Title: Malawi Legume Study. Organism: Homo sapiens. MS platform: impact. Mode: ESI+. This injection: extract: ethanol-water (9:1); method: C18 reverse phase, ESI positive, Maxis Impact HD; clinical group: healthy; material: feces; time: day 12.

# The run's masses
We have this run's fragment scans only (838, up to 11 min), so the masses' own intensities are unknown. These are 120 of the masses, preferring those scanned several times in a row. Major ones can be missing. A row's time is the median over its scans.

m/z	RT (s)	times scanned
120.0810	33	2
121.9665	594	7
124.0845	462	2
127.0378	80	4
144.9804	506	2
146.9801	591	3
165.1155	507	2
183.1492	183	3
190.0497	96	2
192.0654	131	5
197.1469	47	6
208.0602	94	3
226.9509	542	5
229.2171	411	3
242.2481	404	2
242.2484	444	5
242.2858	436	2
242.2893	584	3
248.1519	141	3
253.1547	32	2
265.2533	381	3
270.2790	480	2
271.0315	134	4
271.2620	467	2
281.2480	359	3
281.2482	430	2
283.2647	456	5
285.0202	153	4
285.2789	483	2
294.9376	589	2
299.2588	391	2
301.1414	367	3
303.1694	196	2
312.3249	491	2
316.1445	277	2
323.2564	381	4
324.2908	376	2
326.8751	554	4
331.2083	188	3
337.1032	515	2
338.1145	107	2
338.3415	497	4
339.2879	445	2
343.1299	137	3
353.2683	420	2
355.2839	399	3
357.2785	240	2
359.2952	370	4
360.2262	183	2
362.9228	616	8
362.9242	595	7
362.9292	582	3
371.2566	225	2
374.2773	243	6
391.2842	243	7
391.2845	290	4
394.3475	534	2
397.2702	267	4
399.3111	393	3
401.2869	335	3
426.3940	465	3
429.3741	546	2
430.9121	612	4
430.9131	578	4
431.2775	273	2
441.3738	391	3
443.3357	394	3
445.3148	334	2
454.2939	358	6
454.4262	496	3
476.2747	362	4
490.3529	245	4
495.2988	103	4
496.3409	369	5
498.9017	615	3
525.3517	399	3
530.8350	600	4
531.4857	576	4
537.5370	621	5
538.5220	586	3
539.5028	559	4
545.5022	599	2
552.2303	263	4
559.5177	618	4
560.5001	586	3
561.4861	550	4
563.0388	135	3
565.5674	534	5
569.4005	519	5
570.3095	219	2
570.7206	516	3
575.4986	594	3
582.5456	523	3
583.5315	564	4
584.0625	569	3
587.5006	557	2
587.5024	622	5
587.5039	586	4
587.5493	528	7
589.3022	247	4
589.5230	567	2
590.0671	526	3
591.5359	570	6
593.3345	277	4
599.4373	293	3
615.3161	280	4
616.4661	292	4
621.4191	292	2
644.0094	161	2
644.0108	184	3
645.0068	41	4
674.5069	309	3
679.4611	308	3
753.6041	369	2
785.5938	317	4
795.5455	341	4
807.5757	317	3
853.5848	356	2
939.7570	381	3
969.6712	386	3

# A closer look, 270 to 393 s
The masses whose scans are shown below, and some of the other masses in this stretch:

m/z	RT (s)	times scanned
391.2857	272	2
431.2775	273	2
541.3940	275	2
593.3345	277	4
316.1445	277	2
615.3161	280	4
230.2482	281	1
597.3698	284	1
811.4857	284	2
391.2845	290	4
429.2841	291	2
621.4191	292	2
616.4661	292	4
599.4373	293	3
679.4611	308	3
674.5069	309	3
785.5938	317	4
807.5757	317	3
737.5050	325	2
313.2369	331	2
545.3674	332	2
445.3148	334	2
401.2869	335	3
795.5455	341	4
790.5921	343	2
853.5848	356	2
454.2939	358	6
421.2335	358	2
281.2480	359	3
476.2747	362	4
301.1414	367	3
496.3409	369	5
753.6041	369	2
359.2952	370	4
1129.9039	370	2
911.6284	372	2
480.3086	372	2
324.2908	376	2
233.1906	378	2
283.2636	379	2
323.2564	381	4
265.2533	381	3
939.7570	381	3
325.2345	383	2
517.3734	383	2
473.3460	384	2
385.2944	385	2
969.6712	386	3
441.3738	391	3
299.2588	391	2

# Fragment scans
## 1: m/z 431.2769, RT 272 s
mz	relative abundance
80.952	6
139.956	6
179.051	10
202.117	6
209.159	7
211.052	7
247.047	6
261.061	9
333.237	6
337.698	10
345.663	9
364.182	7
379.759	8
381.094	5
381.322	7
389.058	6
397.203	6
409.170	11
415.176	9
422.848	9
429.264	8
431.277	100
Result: Tentative composition C24H40NaO5+. A better scan would help confirm this.

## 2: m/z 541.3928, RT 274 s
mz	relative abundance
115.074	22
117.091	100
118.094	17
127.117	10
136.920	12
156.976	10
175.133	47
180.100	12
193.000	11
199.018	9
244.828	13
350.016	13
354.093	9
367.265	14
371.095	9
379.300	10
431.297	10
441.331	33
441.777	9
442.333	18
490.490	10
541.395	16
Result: [M+H]+ of C27H56O10, probably PPG (9), CC(O)COC(C)COC(C)COC(C)COC(C)COC(C)COC(C)COC(C)COC(C)CO. Class: Organooxygen compounds.
Peak formulas, by exact mass:
- 115.074: C6H11O2+
- 117.091: C6H13O2+
- 175.133: C9H19O3+
- 541.395: precursor
Ranked candidates for C27H56O10 [M+H]+:
- PPG (9), CC(O)COC(C)COC(C)COC(C)COC(C)COC(C)COC(C)COC(C)COC(C)CO, p=0.85
- not listed, p=0.15

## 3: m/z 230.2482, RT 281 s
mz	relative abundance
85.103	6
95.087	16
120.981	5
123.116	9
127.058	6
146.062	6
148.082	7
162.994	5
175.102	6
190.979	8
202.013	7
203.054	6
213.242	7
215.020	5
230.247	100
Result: Tentative composition C14H32NO+.

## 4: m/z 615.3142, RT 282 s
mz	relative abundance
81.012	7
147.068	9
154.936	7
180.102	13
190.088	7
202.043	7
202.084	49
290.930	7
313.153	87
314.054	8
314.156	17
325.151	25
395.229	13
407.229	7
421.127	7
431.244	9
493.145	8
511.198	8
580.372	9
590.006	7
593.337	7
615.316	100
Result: Tentative composition C33H44N4NaO6+. Class: Tetrapyrroles and derivatives.
Peak formulas, by exact mass:
- 180.102: C10H14NO2+
- 202.043: C4H9N3NaO5+
- 202.084: C10H13NNaO2+
- 314.054: C16H9N3NaO3+
- 615.316: precursor
Ranked candidates for C33H44N4O6 [M+Na]+:
- Urobilinogen, CCC1=C(C)C(Cc2[nH]c(Cc3[nH]c(CC4NC(=O)C(C)=C4CC)c(C)c3CCC(=O)O)c(CCC(=O)O)c2C)NC1=O, p=0.46
- not listed, p=0.54

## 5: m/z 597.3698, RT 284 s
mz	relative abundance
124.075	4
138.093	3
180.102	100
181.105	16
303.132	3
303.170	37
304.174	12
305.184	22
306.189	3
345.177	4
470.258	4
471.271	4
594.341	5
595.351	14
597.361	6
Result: [M+H]+ of C33H48N4O6; best candidate, uncertain: Stercobilinogen, CCC1C(=O)NC(Cc2[nH]c(Cc3[nH]c(CC4NC(=O)C(C)C4CC)c(C)c3CCC(=O)O)c(CCC(=O)O)c2C)C1C. Class: Tetrapyrroles and derivatives.
Peak formulas, by exact mass:
- 180.102: C10H14NO2+
- 303.170: C17H23N2O3+
- 471.271: C28H39O6+
- 597.361: precursor
Ranked candidates for C33H48N4O6 [M+H]+:
- Stercobilinogen, CCC1C(=O)NC(Cc2[nH]c(Cc3[nH]c(CC4NC(=O)C(C)C4CC)c(C)c3CCC(=O)O)c(CCC(=O)O)c2C)C1C, p=0.55
- not listed, p=0.45

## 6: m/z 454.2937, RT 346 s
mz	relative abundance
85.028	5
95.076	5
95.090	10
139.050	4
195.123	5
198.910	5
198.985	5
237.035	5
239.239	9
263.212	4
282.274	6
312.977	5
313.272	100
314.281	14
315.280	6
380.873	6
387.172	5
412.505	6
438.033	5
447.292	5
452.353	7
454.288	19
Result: LPE 16:0, C21H44NO7P, [M+H]+; lysophosphatidylethanolamine by its class-specific fragments.
Peak formulas, by exact mass:
- 85.028: C4H5O2+
- 313.272: C19H37O3+
- 454.288: precursor

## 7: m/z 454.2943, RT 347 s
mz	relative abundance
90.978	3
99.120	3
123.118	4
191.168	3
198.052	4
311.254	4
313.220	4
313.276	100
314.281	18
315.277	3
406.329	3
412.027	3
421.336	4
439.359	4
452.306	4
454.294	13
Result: Lipid: LPE 16:0 (C21H44NO7P, [M+H]+).
Peak formulas, by exact mass:
- 123.118: C9H15+
- 198.052: C5H13NO5P+
- 313.276: C19H37O3+
- 454.294: precursor

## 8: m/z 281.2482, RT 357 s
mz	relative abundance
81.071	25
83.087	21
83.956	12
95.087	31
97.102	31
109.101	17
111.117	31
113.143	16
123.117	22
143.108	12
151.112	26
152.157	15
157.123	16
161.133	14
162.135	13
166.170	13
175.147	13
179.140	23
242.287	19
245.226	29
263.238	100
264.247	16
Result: Ion formula C18H33O2+; adduct and structure open.
Peak formulas, by exact mass:
- 81.071: C6H9+
- 83.087: C6H11+
- 97.102: C7H13+
- 109.101: C8H13+
- 111.117: C8H15+
- 123.117: C9H15+
- 151.112: C10H15O+
- 157.123: C9H17O2+
- 245.226: C18H29+ loss of 2 H2O
- 263.238: C18H31O+ loss of H2O

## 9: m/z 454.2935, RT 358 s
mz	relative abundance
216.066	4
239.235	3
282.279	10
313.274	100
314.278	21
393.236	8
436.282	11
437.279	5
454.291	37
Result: lysophosphatidylethanolamine; LPE 16:0; C21H44NO7P; [M+H]+.
Peak formulas, by exact mass:
- 282.279: C18H36NO+
- 313.274: C19H37O3+
- 436.282: C21H43NO6P+ loss of H2O
- 454.291: precursor

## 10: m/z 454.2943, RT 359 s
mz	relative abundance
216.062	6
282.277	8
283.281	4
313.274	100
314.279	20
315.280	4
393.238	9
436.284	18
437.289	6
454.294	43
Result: lysophosphatidylethanolamine; LPE 16:0; C21H44NO7P; [M+H]+.
Peak formulas, by exact mass:
- 216.062: C5H15NO6P+
- 282.277: C18H36NO+
- 313.274: C19H37O3+
- 393.238: C19H38O6P+ loss of C2H7NO
- 436.284: C21H43NO6P+ loss of H2O
- 454.294: precursor

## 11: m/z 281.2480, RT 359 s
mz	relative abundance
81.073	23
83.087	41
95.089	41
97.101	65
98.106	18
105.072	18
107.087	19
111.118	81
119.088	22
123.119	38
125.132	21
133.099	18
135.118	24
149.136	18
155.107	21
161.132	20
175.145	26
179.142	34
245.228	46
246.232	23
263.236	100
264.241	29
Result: Ion formula C18H33O2+; adduct and structure open. Class: Fatty Acyls.
Peak formulas, by exact mass:
- 83.087: C6H11+
- 97.101: C7H13+
- 111.118: C8H15+
- 125.132: C9H17+
- 135.118: C10H15+
- 155.107: C9H15O2+
- 179.142: C12H19O+
- 245.228: C18H29+ loss of 2 H2O
- 263.236: C18H31O+ loss of H2O

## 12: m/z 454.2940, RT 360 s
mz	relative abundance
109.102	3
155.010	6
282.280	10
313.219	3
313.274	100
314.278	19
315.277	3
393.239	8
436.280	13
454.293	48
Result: Fragments are those of a lysophosphatidylethanolamine. Mass fits LPE 16:0, C21H44NO7P, as [M+H]+.
Peak formulas, by exact mass:
- 155.010: C3H8O5P+
- 282.280: C18H36NO+
- 313.274: C19H37O3+
- 393.239: C19H38O6P+ loss of C2H7NO
- 436.280: C21H43NO6P+ loss of H2O
- 454.293: precursor

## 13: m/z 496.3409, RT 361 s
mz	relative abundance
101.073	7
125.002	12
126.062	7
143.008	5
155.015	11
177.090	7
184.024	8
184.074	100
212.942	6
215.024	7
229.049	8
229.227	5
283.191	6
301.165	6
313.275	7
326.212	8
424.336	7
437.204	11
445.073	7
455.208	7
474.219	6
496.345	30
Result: Ion formula C24H51NO7P+; adduct and structure open.
Peak formulas, by exact mass:
- 177.090: C11H13O2+
- 184.074: C5H15NO4P+
- 313.275: C19H37O3+
- 496.345: precursor

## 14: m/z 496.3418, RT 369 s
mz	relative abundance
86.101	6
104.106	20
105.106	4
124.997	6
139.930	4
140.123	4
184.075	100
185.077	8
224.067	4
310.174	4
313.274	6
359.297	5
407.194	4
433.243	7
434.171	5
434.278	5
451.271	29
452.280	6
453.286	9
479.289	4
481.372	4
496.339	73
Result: Level 3: LPC 16:0 | C24H50NO7P | [M+H]+.
Peak formulas, by exact mass:
- 313.274: C19H37O3+
- 452.280: C21H43NO7P+ loss of C3H8
- 496.339: precursor

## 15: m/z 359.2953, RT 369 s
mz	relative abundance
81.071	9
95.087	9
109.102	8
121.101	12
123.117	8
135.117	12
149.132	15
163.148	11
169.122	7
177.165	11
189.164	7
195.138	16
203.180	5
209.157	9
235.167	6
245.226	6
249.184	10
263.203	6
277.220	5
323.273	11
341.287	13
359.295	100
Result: Ion formula C24H39O2+; adduct and structure open. Class: Steroids and steroid derivatives.
Peak formulas, by exact mass:
- 81.071: C6H9+
- 109.102: C8H13+
- 121.101: C9H13+
- 123.117: C9H15+
- 135.117: C10H15+
- 149.132: C11H17+
- 163.148: C12H19+
- 169.122: C10H17O2+
- 177.165: C13H21+
- 189.164: C14H21+
- 195.138: C12H19O2+
- 203.180: C15H23+
- 245.226: C18H29+
- 249.184: C16H25O2+
- 263.203: C17H27O2+ loss of C7H12
- 323.273: C24H35+ loss of 2 H2O
- 341.287: C24H37O+ loss of H2O
- 359.295: precursor

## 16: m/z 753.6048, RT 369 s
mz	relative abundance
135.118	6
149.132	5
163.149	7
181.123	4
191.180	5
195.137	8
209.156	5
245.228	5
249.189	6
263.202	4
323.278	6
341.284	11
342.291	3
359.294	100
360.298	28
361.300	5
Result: Ion formula C48H81O6+; adduct and structure open. Class: Steroids and steroid derivatives.
Peak formulas, by exact mass:
- 149.132: C11H17+
- 163.149: C12H19+
- 191.180: C14H23+
- 195.137: C12H19O2+
- 245.228: C18H29+
- 263.202: C17H27O2+
- 341.284: C24H37O+
- 359.294: C24H39O2+

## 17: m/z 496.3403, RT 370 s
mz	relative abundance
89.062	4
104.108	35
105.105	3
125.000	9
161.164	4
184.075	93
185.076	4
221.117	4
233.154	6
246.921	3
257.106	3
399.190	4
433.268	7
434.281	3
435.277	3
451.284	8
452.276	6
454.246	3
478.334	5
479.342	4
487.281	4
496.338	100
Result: lysophosphatidylcholine; LPC 16:0; C24H50NO7P; [M+H]+. The spectrum gives chain length, not branching or attachment site.
Peak formulas, by exact mass:
- 104.108: C5H14NO+
- 125.000: C2H6O4P+
- 184.075: C12H10NO+
- 233.154: C15H21O2+
- 451.284: C22H44O7P+ loss of C2H7N
- 452.276: C21H43NO7P+ loss of C3H8
- 496.338: precursor

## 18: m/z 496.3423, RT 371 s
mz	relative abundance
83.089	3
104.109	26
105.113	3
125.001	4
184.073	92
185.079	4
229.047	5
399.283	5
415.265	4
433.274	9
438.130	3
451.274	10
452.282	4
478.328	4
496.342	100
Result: Ion formula C24H51NO7P+; adduct and structure open. Class: Glycerophospholipids.
Peak formulas, by exact mass:
- 125.001: C2H6O4P+
- 184.073: C5H15NO4P+
- 229.047: C6H14O7P+
- 433.274: C22H42O6P+
- 478.328: C24H49NO6P+ loss of H2O
- 496.342: precursor

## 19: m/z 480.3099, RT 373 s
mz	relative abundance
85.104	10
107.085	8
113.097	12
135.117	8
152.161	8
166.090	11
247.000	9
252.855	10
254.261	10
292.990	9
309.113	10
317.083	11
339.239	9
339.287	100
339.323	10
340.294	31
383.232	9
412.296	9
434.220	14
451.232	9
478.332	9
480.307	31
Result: Fragments are those of a lysophosphatidylethanolamine. Mass fits LPE 18:1, C23H46NO7P, as [M+H]+.
Peak formulas, by exact mass:
- 107.085: C8H11+
- 113.097: C7H13O+
- 135.117: C10H15+
- 339.287: C21H39O3+
- 383.232: C21H36O4P+
- 480.307: precursor

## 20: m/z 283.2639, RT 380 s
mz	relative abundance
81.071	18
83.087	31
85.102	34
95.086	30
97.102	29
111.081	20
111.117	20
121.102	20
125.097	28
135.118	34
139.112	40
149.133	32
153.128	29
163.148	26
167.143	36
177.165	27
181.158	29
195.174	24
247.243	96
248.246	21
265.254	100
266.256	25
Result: Ion formula C18H35O2+; adduct and structure open.
Peak formulas, by exact mass:
- 83.087: C6H11+
- 85.102: C6H13+
- 95.086: C7H11+
- 97.102: C7H13+
- 111.081: C7H11O+
- 111.117: C8H15+
- 121.102: C9H13+
- 125.097: C8H13O+
- 135.118: C10H15+
- 139.112: C9H15O+
- 149.133: C11H17+
- 153.128: C10H17O+
- 167.143: C11H19O+
- 181.158: C12H21O+
- 195.174: C13H23O+ loss of C5H12O
- 247.243: C18H31+ loss of 2 H2O
- 265.254: C18H33O+ loss of H2O

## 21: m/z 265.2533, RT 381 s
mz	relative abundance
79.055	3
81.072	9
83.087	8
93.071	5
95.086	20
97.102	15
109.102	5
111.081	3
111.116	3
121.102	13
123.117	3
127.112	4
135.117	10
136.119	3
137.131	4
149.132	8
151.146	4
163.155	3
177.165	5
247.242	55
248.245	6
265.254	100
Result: Ion formula C18H33O+; adduct and structure open. Class: Fatty Acyls.
Peak formulas, by exact mass:
- 79.055: C6H7+
- 83.087: C6H11+
- 93.071: C7H9+
- 95.086: C7H11+
- 97.102: C7H13+
- 109.102: C8H13+
- 111.081: C7H11O+
- 111.116: C8H15+
- 121.102: C9H13+
- 123.117: C9H15+
- 127.112: C8H15O+
- 135.117: C10H15+
- 149.132: C11H17+
- 177.165: C13H21+ loss of C5H12O
- 247.242: C18H31+ loss of H2O
- 265.254: precursor

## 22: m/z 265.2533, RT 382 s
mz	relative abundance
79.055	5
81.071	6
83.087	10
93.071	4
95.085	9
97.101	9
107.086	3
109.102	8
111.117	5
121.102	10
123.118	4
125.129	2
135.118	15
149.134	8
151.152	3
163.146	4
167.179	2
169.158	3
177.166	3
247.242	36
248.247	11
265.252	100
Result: Ion formula C18H33O+; adduct and structure open. Class: Fatty Acyls.
Peak formulas, by exact mass:
- 79.055: C6H7+
- 81.071: C6H9+
- 83.087: C6H11+
- 93.071: C7H9+
- 95.085: C7H11+
- 97.101: C7H13+
- 107.086: C8H11+
- 109.102: C8H13+
- 111.117: C8H15+
- 121.102: C9H13+
- 123.118: C9H15+
- 135.118: C10H15+
- 167.179: C12H23+ loss of C6H10O
- 169.158: C11H21O+ loss of C7H12
- 247.242: C18H31+ loss of H2O
- 265.252: precursor

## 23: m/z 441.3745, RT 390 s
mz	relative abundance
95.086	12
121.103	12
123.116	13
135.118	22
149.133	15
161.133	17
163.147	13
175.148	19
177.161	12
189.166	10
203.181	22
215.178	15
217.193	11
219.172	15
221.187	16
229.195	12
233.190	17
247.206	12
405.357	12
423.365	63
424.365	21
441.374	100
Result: Ion formula C30H49O2+; adduct and structure open.
Peak formulas, by exact mass:
- 95.086: C7H11+
- 123.116: C9H15+
- 135.118: C10H15+
- 149.133: C11H17+
- 161.133: C12H17+
- 163.147: C12H19+
- 175.148: C13H19+
- 203.181: C15H23+
- 215.178: C16H23+
- 229.195: C17H25+
- 233.190: C16H25O+
- 247.206: C17H27O+
- 423.365: C30H47O+ loss of H2O
- 441.374: precursor

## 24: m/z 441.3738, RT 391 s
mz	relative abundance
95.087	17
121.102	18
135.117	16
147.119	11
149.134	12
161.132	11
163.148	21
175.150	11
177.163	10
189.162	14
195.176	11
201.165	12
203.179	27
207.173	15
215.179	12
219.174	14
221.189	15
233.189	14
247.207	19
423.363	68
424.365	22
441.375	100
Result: Ion formula C30H49O2+; adduct and structure open. Class: Prenol lipids.
Peak formulas, by exact mass:
- 121.102: C9H13+
- 135.117: C10H15+
- 149.134: C11H17+
- 161.132: C12H17+
- 163.148: C12H19+
- 177.163: C13H21+
- 201.165: C15H21+
- 203.179: C15H23+
- 207.173: C14H23O+
- 215.179: C16H23+
- 219.174: C15H23O+
- 221.189: C15H25O+
- 233.189: C16H25O+
- 247.207: C17H27O+
- 423.363: C30H47O+ loss of H2O
- 441.375: precursor

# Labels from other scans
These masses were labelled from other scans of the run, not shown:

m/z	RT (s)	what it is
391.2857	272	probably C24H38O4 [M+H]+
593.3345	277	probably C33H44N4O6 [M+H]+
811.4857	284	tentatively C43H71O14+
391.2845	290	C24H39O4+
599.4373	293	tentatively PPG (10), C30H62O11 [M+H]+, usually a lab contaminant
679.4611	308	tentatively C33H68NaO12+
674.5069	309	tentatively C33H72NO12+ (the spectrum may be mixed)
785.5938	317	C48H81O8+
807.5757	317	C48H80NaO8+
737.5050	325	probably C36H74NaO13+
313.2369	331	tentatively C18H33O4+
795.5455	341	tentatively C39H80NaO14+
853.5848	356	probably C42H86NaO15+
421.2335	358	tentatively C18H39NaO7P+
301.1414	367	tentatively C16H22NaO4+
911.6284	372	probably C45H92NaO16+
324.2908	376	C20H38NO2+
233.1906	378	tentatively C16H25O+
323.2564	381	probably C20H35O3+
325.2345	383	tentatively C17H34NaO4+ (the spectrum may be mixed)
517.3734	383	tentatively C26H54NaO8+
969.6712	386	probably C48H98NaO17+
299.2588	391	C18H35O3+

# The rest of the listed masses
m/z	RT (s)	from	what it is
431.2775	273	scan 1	tentatively C24H40NaO5+
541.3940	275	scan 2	likely PPG (9), C27H56O10 [M+H]+, usually a lab contaminant
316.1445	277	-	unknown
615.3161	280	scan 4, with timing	probably [M+Na]+ of the molecule that gives 593.3345 (C33H44N4O6)
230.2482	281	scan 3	tentatively C14H32NO+
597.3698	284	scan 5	tentatively Stercobilinogen, C33H48N4O6 [M+H]+
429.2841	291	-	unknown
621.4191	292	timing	probably [M+Na]+ of the molecule that gives 599.4373 (tentatively PPG (10)), usually a lab contaminant
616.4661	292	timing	probably [M+NH4]+ of the molecule that gives 599.4373 (tentatively PPG (10)), usually a lab contaminant
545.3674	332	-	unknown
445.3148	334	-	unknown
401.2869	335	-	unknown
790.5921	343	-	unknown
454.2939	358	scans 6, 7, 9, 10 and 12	LPE 16:0, C21H44NO7P [M+H]+
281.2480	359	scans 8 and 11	C18H33O2+
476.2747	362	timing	probably [M+Na]+ of the molecule that gives 454.2939 (LPE 16:0)
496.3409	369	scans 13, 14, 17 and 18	LPC 16:0, C24H50NO7P [M+H]+
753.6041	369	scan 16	C48H81O6+
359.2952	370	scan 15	C24H39O2+
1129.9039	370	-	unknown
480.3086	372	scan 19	LPE 18:1, C23H46NO7P [M+H]+
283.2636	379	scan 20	C18H35O2+
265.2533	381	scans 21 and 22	C18H33O+
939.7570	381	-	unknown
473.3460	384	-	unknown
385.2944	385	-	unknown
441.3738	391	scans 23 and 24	C30H49O2+

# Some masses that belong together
- At 277 s, 2 masses probably come from one molecule, C33H44N4O6: 593.3345 [M+H]+ and 615.3161 [M+Na]+.
- At 293 s, 3 masses probably come from one molecule, tentatively PPG (10) (C30H62O11), usually a lab contaminant: 599.4373 [M+H]+, 621.4191 [M+Na]+ and 616.4661 [M+NH4]+.
- At 358 s, 2 masses probably come from one molecule, LPE 16:0 (C21H44NO7P): 454.2939 [M+H]+ and 476.2747 [M+Na]+.